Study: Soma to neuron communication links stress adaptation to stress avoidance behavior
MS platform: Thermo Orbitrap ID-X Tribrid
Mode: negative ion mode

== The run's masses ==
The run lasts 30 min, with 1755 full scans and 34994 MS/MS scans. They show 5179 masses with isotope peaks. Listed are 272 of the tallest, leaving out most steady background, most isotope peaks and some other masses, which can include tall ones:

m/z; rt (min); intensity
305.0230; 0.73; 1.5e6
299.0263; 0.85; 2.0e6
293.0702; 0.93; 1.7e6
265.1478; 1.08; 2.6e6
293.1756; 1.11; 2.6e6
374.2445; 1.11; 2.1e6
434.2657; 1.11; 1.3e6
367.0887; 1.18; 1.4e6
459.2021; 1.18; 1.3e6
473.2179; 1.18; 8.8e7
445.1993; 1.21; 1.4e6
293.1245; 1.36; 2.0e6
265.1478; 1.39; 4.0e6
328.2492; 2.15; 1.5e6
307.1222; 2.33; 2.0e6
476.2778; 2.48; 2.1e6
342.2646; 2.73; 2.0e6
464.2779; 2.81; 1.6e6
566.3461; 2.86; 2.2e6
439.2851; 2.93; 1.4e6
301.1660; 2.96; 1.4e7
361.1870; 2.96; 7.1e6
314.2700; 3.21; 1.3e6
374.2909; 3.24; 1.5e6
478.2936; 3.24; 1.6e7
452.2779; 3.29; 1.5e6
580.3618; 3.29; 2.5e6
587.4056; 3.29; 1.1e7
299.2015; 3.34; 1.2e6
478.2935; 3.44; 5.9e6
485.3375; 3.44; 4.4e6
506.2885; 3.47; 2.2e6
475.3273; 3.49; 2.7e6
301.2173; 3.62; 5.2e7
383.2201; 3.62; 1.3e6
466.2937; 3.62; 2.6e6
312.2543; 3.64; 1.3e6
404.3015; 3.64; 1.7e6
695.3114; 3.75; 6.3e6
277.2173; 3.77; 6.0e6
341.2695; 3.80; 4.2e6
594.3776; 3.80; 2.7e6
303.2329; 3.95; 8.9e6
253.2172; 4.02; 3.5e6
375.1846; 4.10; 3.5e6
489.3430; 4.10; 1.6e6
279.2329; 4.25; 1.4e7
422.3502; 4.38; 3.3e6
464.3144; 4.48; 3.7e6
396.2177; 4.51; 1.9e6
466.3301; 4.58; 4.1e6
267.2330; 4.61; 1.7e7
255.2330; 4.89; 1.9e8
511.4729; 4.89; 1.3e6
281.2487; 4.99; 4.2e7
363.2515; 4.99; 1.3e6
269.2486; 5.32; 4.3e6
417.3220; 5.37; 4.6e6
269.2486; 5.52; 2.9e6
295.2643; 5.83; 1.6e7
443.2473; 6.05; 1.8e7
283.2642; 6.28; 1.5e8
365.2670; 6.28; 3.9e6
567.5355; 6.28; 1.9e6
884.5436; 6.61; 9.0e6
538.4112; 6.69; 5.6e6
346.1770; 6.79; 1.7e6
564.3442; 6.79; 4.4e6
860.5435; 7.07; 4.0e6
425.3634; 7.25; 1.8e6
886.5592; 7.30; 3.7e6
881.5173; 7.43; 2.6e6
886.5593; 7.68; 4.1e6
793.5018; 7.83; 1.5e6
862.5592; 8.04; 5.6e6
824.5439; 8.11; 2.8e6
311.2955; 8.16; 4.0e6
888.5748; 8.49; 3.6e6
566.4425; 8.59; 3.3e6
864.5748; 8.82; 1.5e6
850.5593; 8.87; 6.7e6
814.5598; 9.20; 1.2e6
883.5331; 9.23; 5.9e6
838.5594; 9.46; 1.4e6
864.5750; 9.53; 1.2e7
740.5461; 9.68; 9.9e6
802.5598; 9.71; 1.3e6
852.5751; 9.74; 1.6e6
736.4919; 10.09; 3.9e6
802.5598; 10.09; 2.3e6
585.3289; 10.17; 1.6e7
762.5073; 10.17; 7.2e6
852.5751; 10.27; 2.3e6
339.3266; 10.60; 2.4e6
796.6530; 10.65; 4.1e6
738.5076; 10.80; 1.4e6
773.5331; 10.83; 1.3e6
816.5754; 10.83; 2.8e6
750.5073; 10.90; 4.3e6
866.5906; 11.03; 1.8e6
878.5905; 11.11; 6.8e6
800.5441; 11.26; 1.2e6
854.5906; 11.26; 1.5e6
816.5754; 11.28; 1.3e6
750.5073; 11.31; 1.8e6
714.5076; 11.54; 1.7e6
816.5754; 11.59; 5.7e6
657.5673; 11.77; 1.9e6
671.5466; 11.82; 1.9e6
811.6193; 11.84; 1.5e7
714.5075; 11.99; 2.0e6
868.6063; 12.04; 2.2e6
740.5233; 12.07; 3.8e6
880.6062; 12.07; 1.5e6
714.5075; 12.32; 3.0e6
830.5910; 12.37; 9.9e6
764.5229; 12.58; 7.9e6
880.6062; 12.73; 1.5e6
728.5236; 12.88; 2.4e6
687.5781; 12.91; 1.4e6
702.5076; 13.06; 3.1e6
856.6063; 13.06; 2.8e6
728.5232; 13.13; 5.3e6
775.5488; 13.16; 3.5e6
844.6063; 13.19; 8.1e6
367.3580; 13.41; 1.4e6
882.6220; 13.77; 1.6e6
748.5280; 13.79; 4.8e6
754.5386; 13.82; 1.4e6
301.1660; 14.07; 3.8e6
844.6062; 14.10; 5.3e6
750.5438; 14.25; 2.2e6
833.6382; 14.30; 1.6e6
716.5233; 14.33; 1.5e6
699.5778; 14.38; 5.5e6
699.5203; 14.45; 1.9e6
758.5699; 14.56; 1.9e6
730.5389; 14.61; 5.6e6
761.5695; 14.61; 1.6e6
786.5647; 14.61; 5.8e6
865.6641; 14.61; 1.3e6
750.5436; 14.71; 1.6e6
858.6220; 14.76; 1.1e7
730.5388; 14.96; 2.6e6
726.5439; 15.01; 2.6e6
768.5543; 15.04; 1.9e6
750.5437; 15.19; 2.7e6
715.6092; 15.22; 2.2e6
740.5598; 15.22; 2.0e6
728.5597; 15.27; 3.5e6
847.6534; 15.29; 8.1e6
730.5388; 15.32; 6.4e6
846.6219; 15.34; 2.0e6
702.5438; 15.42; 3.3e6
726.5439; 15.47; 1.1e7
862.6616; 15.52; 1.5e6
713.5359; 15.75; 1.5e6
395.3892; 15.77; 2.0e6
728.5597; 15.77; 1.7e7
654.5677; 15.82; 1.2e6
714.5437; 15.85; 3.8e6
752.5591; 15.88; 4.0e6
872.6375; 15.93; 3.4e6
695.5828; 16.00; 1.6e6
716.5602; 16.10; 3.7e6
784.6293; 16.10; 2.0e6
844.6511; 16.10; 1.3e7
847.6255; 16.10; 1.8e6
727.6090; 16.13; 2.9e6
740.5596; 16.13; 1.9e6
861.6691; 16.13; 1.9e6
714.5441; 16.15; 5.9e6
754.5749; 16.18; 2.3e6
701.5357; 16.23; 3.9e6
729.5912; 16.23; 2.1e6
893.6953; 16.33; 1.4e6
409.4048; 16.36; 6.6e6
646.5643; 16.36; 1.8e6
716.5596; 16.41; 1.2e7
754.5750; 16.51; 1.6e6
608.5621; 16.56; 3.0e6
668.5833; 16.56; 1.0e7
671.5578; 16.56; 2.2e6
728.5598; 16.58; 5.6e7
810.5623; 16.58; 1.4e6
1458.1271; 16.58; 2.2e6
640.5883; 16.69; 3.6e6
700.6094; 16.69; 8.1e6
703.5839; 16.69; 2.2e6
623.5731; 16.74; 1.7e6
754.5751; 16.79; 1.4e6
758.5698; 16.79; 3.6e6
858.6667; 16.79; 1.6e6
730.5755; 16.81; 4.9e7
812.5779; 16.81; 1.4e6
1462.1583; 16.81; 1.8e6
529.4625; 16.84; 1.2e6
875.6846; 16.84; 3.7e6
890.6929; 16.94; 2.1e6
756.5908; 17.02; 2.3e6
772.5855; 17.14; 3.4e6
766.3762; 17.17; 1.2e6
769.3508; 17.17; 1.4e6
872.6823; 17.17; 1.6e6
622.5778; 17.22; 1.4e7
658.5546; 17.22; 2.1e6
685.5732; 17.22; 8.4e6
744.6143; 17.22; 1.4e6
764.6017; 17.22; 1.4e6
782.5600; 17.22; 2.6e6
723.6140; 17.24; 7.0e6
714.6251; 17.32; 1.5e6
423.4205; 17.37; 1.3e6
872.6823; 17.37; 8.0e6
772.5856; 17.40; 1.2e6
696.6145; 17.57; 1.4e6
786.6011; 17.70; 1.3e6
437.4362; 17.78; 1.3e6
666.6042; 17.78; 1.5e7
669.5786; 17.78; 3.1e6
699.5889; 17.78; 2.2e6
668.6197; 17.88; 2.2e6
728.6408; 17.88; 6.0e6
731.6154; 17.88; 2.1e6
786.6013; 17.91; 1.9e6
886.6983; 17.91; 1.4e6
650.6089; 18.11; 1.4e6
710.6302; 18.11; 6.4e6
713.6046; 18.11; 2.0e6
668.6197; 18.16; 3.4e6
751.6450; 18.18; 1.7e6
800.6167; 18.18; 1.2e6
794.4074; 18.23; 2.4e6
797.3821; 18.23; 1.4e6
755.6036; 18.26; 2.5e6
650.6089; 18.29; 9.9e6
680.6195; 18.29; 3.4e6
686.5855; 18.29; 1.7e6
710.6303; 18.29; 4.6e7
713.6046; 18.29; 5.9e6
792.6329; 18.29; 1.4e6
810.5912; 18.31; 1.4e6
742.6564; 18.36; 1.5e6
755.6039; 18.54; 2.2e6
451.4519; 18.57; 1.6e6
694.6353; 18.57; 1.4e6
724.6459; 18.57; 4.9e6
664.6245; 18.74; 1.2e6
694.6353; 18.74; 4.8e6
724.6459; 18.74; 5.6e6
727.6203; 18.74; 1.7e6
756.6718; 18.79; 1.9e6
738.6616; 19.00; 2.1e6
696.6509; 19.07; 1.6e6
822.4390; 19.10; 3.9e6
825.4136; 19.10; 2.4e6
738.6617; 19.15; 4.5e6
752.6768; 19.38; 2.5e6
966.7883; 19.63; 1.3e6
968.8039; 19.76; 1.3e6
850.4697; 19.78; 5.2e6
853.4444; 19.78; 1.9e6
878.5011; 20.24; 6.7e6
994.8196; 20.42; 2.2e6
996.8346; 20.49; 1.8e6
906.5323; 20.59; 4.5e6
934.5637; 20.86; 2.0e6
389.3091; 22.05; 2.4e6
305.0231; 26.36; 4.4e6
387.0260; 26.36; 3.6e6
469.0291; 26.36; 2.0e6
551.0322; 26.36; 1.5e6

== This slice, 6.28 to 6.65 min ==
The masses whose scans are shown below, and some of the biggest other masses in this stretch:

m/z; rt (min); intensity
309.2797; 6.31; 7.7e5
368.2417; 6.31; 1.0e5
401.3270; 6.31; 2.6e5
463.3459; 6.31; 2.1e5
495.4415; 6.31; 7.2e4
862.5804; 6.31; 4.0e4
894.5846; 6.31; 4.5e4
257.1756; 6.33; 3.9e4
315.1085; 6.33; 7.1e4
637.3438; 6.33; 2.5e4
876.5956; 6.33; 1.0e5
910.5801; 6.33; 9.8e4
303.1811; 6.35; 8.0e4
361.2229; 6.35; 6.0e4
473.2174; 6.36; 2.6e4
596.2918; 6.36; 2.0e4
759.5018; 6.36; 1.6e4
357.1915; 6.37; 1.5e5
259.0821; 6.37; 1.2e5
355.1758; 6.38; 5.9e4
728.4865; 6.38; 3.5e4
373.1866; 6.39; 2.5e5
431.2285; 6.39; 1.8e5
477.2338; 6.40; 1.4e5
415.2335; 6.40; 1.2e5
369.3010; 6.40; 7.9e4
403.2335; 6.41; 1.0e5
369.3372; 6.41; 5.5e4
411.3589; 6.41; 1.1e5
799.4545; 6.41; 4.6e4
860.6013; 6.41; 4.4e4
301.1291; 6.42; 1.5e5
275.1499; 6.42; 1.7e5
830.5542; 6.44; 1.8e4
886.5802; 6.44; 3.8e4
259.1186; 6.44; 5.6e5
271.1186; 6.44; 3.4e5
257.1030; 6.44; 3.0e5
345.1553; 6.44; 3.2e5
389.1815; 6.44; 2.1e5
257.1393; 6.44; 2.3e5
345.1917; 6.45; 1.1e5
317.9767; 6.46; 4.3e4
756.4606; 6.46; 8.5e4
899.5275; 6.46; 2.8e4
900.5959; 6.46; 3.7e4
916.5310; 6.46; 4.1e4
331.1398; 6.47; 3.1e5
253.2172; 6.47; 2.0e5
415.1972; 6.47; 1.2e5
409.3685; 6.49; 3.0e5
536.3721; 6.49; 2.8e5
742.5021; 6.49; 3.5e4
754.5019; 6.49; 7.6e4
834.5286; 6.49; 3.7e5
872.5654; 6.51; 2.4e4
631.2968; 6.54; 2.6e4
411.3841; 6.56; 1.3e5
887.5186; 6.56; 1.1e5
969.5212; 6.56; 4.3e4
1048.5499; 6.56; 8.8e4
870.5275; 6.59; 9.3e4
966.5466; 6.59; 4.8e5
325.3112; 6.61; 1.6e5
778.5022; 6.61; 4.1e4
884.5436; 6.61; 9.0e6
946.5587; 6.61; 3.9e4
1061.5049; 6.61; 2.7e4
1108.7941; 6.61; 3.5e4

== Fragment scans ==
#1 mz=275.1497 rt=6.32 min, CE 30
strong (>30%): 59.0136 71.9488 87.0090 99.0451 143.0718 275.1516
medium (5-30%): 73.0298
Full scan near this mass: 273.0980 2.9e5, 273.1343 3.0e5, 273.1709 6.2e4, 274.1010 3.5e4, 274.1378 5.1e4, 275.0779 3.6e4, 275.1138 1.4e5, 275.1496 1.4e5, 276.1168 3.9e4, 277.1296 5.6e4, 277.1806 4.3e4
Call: Ion formula C13H23O6-; adduct and structure open. Confidence 0.99.
Annotated peaks: 59.0136 C2H3O2-; 73.0298 C3H5O2-; 87.0090 C3H3O3-; 99.0451 C5H7O2-; 143.0718 C7H11O3-; 275.1516 C13H23O6- precursor

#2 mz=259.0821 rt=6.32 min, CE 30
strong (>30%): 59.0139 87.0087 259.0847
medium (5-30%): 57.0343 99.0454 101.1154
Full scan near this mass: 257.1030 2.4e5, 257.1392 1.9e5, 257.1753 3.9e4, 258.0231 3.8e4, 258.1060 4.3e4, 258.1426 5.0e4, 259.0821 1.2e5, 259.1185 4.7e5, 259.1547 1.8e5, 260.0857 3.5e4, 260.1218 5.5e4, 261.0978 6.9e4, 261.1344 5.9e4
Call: Ion formula C11H15O7-; adduct and structure open. Confidence 0.99.
Annotated peaks: 57.0343 C3H5O-; 59.0139 C2H3O2-; 87.0087 C3H3O3-; 99.0454 C5H7O2-; 259.0847 C11H15O7- precursor

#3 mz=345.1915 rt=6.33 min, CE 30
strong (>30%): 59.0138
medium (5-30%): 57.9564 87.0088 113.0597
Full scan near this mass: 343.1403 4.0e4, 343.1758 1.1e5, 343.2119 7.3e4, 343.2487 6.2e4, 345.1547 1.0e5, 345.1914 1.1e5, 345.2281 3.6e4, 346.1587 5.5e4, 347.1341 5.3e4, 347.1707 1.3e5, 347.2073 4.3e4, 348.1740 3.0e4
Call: Ion formula C17H29O7-; adduct and structure open. Confidence 0.97.
Annotated peaks: 59.0138 C2H3O2-; 87.0088 C3H3O3-

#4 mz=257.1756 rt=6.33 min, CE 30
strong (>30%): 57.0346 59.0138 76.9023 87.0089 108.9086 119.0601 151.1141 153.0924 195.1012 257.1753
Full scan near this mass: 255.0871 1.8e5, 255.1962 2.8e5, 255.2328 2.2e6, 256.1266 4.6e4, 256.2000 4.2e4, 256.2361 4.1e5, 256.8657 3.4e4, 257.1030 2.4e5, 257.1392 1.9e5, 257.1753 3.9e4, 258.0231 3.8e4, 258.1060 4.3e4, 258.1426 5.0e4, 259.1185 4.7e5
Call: Ion formula C14H25O4-; adduct and structure open. Confidence 0.92.
Annotated peaks: 57.0346 C3H5O-; 59.0138 C2H3O2-; 87.0089 C3H3O3-; 153.0924 C9H13O2-; 257.1753 C14H25O4- precursor

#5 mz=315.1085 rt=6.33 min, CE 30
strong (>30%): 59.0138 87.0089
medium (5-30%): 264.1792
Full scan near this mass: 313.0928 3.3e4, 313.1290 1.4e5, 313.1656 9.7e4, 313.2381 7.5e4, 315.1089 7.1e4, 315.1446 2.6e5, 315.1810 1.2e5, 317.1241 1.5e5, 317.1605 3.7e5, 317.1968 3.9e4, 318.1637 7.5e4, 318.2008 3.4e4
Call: Ion formula C14H19O8-; adduct and structure open. Confidence 0.97.
Annotated peaks: 59.0138 C2H3O2-; 87.0089 C3H3O3-

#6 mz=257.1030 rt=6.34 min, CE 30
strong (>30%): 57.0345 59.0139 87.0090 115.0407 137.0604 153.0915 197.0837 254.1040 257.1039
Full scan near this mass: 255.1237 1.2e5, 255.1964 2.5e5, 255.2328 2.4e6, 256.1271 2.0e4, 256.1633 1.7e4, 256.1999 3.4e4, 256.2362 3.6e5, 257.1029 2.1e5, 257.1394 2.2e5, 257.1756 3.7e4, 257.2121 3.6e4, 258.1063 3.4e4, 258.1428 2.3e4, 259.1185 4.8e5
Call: Ion formula C12H17O6-; adduct and structure open. Confidence 0.99.
Annotated peaks: 57.0345 C3H5O-; 59.0139 C2H3O2-; 87.0090 C3H3O3-; 115.0407 C5H7O3-; 137.0604 C8H9O2-; 153.0915 C9H13O2-; 257.1039 C12H17O6- precursor

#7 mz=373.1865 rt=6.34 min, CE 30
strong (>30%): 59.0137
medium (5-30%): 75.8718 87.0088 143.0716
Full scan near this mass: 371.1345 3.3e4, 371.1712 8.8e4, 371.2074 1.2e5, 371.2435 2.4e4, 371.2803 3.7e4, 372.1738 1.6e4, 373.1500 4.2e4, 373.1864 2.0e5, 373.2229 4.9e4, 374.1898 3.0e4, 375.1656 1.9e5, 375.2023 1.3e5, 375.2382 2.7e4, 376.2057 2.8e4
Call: Ion formula C18H29O8-; adduct and structure open. Confidence 0.98.
Annotated peaks: 59.0137 C2H3O2-; 87.0088 C3H3O3-; 143.0716 C7H11O3-

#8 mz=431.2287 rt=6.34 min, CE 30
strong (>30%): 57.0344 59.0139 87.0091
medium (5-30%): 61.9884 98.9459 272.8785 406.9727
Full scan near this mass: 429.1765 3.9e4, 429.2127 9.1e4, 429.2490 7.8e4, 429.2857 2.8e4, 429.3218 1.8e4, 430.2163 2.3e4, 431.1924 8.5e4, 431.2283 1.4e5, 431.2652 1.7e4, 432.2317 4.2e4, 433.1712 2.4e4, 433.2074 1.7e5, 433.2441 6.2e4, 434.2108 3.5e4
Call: Ion formula C21H35O9-; adduct and structure open. Confidence 1.00.
Annotated peaks: 57.0344 C3H5O-; 59.0139 C2H3O2-; 87.0091 C3H3O3-

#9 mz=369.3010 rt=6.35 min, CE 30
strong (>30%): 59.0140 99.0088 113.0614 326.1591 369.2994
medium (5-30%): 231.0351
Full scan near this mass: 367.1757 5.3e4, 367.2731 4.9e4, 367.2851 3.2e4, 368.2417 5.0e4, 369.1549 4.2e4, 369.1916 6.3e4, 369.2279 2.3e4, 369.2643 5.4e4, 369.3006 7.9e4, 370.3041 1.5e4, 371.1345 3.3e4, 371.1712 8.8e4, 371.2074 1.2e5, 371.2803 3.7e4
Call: Ion formula C22H41O4-; adduct and structure open. Confidence 0.94.
Ranked candidates for C22H42O4 [M-H]-: 4-octadecoxy-4-oxobutanoic acid, CCCCCCCCCCCCCCCCCCOC(=O)CCC(=O)O, p=30%; 4-(16-methylheptadecoxy)-4-oxobutanoic acid, CC(C)CCCCCCCCCCCCCCCOC(=O)CCC(=O)O, p=15%; 4-octadecan-9-yloxy-4-oxobutanoic acid, CCCCCCCCCC(CCCCCCCC)OC(=O)CCC(=O)O, p=6%; other, p=49%
Annotated peaks: 59.0140 C2H3O2-; 99.0088 C4H3O3-; 113.0614 C6H9O2-; 369.2994 C22H41O4- precursor

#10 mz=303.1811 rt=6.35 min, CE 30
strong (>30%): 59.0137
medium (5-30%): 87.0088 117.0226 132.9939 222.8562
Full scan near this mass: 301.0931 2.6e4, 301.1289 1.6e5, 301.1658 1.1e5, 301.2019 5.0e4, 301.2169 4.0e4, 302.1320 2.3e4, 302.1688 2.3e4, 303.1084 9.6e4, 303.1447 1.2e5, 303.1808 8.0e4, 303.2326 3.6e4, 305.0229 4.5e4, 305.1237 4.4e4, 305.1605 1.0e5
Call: Ion formula C15H27O6-; adduct and structure open. Confidence 0.95.
Annotated peaks: 59.0137 C2H3O2-; 87.0088 C3H3O3-

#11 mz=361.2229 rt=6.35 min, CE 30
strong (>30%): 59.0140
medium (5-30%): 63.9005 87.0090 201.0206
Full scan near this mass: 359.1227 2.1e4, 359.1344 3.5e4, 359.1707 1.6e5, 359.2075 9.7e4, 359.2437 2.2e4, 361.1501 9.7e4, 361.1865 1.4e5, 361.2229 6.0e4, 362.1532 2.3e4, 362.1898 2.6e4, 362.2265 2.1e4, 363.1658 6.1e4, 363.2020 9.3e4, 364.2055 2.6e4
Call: Ion formula C18H33O7-; adduct and structure open. Confidence 0.97.
Annotated peaks: 59.0140 C2H3O2-; 87.0090 C3H3O3-

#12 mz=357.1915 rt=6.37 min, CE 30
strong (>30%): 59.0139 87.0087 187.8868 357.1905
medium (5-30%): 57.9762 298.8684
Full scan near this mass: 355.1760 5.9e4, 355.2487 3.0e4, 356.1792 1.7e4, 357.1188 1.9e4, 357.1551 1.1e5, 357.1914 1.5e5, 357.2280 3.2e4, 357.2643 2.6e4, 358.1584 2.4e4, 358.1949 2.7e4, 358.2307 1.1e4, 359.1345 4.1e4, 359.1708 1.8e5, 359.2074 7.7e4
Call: Ion formula C18H29O7-; adduct and structure open. Confidence 0.91.
Annotated peaks: 59.0139 C2H3O2-; 87.0087 C3H3O3-; 357.1905 C18H29O7- precursor

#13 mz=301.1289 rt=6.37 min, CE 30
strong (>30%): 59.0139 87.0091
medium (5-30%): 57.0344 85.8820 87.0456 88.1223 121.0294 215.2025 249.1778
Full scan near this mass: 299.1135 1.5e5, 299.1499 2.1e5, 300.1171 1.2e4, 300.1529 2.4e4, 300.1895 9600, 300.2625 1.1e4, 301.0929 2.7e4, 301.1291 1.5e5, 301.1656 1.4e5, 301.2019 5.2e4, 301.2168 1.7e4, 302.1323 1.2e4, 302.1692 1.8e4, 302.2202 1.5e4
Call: Ion formula C14H21O7-; adduct and structure open. Confidence 0.95.
Annotated peaks: 57.0344 C3H5O-; 59.0139 C2H3O2-; 87.0091 C3H3O3-; 87.0456 C4H7O2-; 121.0294 C7H5O2-

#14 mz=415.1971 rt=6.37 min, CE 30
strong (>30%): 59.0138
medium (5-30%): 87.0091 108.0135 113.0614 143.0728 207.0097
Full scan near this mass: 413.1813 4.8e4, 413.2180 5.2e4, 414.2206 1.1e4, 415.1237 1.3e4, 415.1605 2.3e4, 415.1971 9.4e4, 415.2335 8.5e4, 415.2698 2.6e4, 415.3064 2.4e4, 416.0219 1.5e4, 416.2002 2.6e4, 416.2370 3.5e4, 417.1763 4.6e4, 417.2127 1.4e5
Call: Ion formula C20H31O9-; adduct and structure open. Confidence 0.98.
Annotated peaks: 59.0138 C2H3O2-; 87.0091 C3H3O3-; 113.0614 C6H9O2-

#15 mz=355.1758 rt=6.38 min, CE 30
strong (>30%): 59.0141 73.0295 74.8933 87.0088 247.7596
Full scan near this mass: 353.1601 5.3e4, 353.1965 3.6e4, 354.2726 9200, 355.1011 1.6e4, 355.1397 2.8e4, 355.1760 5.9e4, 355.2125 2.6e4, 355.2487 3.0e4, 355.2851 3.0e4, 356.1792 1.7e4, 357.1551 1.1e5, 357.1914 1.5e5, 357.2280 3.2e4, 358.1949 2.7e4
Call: Ion formula C18H27O7-; adduct and structure open. Confidence 0.90.
Annotated peaks: 59.0141 C2H3O2-; 73.0295 C3H5O2-; 87.0088 C3H3O3-

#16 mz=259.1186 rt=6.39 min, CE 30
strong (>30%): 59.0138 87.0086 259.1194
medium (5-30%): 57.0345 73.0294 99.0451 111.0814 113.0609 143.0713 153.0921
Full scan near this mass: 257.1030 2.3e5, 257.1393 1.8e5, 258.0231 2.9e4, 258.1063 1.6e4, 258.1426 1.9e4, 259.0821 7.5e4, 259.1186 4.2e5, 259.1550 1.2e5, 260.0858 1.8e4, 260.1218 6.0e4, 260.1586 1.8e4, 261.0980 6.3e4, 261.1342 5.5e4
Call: Ion formula C12H19O6-; adduct and structure open. Confidence 1.00.
Annotated peaks: 57.0345 C3H5O-; 59.0138 C2H3O2-; 73.0294 C3H5O2-; 87.0086 C3H3O3-; 99.0451 C5H7O2-; 111.0814 C7H11O-; 113.0609 C6H9O2-; 143.0713 C7H11O3-; 153.0921 C9H13O2-; 259.1194 C12H19O6- precursor

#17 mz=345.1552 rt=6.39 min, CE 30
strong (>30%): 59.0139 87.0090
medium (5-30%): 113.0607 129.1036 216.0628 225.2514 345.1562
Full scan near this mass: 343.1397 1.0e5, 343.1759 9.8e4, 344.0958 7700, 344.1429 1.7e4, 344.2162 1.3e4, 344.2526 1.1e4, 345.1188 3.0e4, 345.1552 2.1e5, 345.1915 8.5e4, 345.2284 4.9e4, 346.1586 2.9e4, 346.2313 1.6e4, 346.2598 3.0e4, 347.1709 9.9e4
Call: Ion formula C16H25O8-; adduct and structure open. Confidence 0.97.
Annotated peaks: 59.0139 C2H3O2-; 87.0090 C3H3O3-; 113.0607 C6H9O2-; 345.1562 C16H25O8- precursor

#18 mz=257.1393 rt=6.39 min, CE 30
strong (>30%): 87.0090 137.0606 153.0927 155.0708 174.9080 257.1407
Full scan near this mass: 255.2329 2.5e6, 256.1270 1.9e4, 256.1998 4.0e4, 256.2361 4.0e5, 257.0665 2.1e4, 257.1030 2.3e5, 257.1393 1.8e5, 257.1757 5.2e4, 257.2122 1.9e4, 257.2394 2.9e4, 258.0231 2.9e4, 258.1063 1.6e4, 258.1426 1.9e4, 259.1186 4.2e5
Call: Ion formula C13H21O5-; adduct and structure open. Confidence 0.94.
Annotated peaks: 87.0090 C3H3O3-; 137.0606 C8H9O2-; 153.0927 C9H13O2-; 155.0708 C8H11O3-; 257.1407 C13H21O5- precursor

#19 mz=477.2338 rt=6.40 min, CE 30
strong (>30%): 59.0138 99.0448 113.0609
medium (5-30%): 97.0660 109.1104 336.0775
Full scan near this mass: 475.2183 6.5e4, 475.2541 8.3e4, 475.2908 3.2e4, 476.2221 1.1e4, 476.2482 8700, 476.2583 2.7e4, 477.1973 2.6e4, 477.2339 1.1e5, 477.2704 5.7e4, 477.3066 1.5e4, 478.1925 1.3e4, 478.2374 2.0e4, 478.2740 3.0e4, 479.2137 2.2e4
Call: Best ion formula, uncertain: C22H37O11-. Confidence 0.62.
Annotated peaks: 59.0138 C2H3O2-; 97.0660 C6H9O-; 99.0448 C5H7O2-; 113.0609 C6H9O2-

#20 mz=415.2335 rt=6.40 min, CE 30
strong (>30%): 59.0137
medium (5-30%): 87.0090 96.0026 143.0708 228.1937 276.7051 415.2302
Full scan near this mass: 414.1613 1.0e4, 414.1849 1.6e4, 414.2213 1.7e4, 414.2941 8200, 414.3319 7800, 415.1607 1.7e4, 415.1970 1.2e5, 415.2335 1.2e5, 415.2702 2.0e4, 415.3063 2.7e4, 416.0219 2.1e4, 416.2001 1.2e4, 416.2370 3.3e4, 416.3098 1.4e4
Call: Ion formula C21H35O8-; adduct and structure open. Confidence 0.98.
Annotated peaks: 59.0137 C2H3O2-; 87.0090 C3H3O3-; 143.0708 C7H11O3-; 415.2302 C21H35O8- precursor

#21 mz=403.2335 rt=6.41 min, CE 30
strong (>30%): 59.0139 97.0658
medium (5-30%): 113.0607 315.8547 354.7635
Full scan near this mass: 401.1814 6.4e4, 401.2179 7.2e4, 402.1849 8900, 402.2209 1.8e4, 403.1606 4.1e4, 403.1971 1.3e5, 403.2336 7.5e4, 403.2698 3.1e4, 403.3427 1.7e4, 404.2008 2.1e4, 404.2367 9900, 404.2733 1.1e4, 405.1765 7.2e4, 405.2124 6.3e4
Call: Ion formula C20H35O8-; adduct and structure open. Confidence 0.92.
Annotated peaks: 59.0139 C2H3O2-; 97.0658 C6H9O-; 113.0607 C6H9O2-

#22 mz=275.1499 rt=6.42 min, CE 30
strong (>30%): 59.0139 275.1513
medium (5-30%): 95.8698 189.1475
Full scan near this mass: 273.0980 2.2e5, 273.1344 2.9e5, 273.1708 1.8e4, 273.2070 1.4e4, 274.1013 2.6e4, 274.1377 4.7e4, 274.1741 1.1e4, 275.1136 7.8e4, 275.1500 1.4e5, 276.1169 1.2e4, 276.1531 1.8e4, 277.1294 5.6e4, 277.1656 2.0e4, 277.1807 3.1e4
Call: Ion formula C13H23O6-; adduct and structure open. Confidence 0.91.
Annotated peaks: 59.0139 C2H3O2-; 275.1513 C13H23O6- precursor

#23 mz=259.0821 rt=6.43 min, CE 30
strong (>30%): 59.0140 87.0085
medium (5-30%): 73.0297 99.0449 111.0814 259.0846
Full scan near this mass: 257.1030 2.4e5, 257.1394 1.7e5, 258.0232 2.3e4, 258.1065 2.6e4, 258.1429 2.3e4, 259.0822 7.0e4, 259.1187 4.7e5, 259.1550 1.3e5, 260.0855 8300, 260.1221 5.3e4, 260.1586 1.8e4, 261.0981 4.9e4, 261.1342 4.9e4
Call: Ion formula C11H15O7-; adduct and structure open. Confidence 0.99.
Annotated peaks: 59.0140 C2H3O2-; 73.0297 C3H5O2-; 87.0085 C3H3O3-; 99.0449 C5H7O2-; 111.0814 C7H11O-; 259.0846 C11H15O7- precursor

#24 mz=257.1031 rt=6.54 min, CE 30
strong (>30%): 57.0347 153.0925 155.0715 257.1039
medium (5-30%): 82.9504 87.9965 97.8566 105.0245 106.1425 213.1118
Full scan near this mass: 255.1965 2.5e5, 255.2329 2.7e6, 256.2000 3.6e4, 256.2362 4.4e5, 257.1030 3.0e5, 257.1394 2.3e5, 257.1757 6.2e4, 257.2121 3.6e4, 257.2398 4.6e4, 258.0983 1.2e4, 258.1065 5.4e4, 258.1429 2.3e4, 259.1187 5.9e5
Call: Ion formula C12H17O6-; adduct and structure open. This scan alone may not settle the call. The spectrum may be mixed.

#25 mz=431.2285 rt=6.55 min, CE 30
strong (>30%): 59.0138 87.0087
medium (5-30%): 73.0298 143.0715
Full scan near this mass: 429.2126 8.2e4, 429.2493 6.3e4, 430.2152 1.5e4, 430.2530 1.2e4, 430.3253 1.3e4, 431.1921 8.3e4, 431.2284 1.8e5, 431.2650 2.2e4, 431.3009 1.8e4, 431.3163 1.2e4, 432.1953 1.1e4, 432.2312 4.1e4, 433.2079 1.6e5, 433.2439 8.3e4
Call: Ion formula C21H35O9-; adduct and structure open. Confidence 0.90.
Annotated peaks: 59.0138 C2H3O2-; 73.0298 C3H5O2-; 87.0087 C3H3O3-; 143.0715 C7H11O3-

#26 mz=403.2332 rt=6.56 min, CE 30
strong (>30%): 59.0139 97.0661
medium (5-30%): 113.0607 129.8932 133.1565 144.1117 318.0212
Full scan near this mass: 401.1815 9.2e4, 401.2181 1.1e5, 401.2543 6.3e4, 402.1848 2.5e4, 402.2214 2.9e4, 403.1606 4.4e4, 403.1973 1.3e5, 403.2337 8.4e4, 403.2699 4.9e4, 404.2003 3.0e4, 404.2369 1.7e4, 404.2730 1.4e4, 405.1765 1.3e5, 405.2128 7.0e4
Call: Ion formula C20H35O8-; adduct and structure open. Confidence 0.98.
Annotated peaks: 59.0139 C2H3O2-; 97.0661 C6H9O-; 113.0607 C6H9O2-

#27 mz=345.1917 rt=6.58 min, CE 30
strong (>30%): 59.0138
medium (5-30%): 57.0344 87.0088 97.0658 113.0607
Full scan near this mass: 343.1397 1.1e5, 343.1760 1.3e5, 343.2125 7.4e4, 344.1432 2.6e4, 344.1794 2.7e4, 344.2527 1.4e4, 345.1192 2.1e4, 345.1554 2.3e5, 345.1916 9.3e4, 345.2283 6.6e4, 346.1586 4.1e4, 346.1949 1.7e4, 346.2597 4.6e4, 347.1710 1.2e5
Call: Ion formula C17H29O7-; adduct and structure open. Confidence 0.98.
Annotated peaks: 57.0344 C3H5O-; 59.0138 C2H3O2-; 87.0088 C3H3O3-; 97.0658 C6H9O-; 113.0607 C6H9O2-

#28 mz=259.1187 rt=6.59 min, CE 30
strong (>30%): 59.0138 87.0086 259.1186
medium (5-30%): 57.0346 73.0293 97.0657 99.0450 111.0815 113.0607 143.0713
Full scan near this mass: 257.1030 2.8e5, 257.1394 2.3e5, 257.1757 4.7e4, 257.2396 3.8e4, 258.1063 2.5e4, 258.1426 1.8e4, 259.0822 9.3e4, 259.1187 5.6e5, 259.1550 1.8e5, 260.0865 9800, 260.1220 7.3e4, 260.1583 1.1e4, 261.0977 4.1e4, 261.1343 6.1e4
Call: Ion formula C12H19O6-; adduct and structure open. Confidence 0.99.
Annotated peaks: 57.0346 C3H5O-; 59.0138 C2H3O2-; 73.0293 C3H5O2-; 87.0086 C3H3O3-; 97.0657 C6H9O-; 99.0450 C5H7O2-; 111.0815 C7H11O-; 113.0607 C6H9O2-; 143.0713 C7H11O3-; 259.1186 C12H19O6- precursor

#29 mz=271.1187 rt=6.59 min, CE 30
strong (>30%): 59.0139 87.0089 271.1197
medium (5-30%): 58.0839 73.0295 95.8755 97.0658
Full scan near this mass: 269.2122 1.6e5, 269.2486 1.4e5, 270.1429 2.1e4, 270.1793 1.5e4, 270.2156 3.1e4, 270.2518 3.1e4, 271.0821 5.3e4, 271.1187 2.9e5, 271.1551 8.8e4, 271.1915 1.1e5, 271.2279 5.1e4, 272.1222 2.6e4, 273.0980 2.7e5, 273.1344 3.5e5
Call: Ion formula C13H19O6-; adduct and structure open. Confidence 0.99.
Annotated peaks: 59.0139 C2H3O2-; 73.0295 C3H5O2-; 87.0089 C3H3O3-; 97.0658 C6H9O-; 271.1197 C13H19O6- precursor

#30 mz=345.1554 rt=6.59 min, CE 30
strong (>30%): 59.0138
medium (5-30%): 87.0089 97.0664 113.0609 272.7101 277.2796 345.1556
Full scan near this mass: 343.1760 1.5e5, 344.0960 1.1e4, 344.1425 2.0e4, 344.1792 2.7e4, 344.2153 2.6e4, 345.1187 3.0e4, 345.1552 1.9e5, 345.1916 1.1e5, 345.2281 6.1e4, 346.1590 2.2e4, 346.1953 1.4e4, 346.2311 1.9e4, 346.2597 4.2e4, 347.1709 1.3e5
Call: Ion formula C16H25O8-; adduct and structure open. Confidence 0.97.
Annotated peaks: 59.0138 C2H3O2-; 87.0089 C3H3O3-; 97.0664 C6H9O-; 113.0609 C6H9O2-; 345.1556 C16H25O8- precursor

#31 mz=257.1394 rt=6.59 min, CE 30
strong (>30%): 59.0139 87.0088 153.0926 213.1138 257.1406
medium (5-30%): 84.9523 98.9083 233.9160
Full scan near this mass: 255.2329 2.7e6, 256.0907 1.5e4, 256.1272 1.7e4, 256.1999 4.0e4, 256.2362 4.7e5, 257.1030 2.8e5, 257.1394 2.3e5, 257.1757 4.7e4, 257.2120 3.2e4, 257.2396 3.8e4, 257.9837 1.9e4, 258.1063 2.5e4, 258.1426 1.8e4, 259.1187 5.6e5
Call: Ion formula C13H21O5-; adduct and structure open. Confidence 0.98.
Annotated peaks: 59.0139 C2H3O2-; 87.0088 C3H3O3-; 153.0926 C9H13O2-; 213.1138 C11H17O4-; 257.1406 C13H21O5- precursor

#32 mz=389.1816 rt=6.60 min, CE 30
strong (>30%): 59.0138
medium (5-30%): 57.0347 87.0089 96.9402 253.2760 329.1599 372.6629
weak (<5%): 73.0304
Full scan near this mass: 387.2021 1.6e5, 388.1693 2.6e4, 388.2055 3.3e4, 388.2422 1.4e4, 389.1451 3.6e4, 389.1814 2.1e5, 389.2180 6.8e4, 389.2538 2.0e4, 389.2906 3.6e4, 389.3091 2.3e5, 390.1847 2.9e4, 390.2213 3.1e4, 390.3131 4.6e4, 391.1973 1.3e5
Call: Ion formula C18H29O9-; adduct and structure open. Confidence 0.98.
Annotated peaks: 57.0347 C3H5O-; 59.0138 C2H3O2-; 73.0304 C3H5O2-; 87.0089 C3H3O3-; 329.1599 C16H25O7-

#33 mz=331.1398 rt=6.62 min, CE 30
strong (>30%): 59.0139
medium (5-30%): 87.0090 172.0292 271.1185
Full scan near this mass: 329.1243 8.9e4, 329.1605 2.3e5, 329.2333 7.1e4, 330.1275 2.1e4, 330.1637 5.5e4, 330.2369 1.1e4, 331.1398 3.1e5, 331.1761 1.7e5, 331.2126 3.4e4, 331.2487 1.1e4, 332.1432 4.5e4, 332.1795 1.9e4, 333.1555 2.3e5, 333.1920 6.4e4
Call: Ion formula C15H23O8-; adduct and structure open. Confidence 0.99.
Annotated peaks: 59.0139 C2H3O2-; 87.0090 C3H3O3-; 271.1185 C13H19O6-

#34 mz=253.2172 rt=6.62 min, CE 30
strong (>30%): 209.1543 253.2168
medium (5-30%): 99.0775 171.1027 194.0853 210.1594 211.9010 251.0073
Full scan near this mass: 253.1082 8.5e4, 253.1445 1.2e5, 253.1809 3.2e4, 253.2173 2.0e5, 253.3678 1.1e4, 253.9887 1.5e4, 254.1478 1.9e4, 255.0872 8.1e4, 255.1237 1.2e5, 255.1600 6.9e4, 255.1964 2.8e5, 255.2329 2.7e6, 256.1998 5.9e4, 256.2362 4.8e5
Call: Ion formula C16H29O2-; adduct and structure open. May be an in-source fragment. Confidence 0.97.
Annotated peaks: 209.1543 C13H21O2-; 253.2168 C16H29O2- precursor

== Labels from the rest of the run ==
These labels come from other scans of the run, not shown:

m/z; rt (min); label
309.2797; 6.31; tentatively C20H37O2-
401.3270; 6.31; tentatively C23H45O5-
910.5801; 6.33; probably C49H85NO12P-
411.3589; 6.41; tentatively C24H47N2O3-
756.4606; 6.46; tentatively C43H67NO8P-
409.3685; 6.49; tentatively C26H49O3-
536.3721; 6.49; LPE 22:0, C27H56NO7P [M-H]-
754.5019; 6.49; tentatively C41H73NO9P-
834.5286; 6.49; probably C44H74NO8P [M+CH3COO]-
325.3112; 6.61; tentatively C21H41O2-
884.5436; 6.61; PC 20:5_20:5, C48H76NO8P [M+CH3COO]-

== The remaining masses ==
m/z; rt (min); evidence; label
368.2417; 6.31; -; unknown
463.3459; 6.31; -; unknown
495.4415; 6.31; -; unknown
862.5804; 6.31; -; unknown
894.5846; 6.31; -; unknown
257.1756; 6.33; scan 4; C14H25O4-
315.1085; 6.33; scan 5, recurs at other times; C14H19O8- (perhaps background, or a peak's tail)
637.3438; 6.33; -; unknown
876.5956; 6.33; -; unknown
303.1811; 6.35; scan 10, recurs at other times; C15H27O6- (perhaps background, or a peak's tail)
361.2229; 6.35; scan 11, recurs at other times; C18H33O7- (perhaps background, or a peak's tail)
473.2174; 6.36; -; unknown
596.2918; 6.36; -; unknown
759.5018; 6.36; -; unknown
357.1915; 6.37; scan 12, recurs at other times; C18H29O7- (perhaps background, or a peak's tail)
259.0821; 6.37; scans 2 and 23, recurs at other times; C11H15O7- (perhaps background, or a peak's tail)
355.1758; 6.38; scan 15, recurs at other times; C18H27O7- (perhaps background, or a peak's tail)
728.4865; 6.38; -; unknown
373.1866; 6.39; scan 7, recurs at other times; C18H29O8- (perhaps background, or a peak's tail)
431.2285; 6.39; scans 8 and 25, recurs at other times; C21H35O9- (perhaps background, or a peak's tail)
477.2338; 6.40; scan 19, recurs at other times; tentatively C22H37O11- (perhaps background, or a peak's tail)
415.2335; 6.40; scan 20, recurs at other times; C21H35O8- (perhaps background, or a peak's tail)
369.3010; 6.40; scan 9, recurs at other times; C22H41O4- (perhaps background, or a peak's tail)
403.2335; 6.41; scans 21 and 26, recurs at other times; C20H35O8- (perhaps background, or a peak's tail)
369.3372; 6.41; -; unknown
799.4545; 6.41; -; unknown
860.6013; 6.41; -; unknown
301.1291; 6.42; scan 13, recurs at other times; C14H21O7- (perhaps background, or a peak's tail)
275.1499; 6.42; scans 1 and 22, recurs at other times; C13H23O6- (perhaps background, or a peak's tail)
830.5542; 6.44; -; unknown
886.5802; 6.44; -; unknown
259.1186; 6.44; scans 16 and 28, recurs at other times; C12H19O6- (perhaps background, or a peak's tail)
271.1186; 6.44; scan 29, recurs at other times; C13H19O6- (perhaps background, or a peak's tail)
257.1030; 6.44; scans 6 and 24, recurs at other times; C12H17O6- (perhaps background, or a peak's tail)
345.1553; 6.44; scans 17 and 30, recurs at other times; C16H25O8- (perhaps background, or a peak's tail)
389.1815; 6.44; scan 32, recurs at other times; C18H29O9- (perhaps background, or a peak's tail)
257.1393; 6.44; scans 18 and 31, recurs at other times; C13H21O5- (perhaps background, or a peak's tail)
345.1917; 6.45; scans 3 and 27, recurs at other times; C17H29O7- (perhaps background, or a peak's tail)
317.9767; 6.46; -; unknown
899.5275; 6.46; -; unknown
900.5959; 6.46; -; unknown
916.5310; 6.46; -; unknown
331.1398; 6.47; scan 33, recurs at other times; C15H23O8- (perhaps background, or a peak's tail)
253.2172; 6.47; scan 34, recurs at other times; C16H29O2- (perhaps background, or a peak's tail)
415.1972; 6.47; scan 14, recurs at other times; C20H31O9- (perhaps background, or a peak's tail)
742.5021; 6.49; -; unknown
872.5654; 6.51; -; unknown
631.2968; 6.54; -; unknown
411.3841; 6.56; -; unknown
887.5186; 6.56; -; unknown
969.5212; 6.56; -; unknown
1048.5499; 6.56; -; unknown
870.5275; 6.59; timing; probably [M+HCOO]- of the molecule that gives 884.5436 (PC 20:5_20:5)
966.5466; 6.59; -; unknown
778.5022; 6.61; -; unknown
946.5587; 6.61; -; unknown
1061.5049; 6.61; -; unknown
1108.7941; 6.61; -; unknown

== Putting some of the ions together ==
- At 6.61 min, 2 masses probably come from one molecule, PC 20:5_20:5 (C48H76NO8P): 884.5436 [M+CH3COO]- and 870.5275 [M+HCOO]-.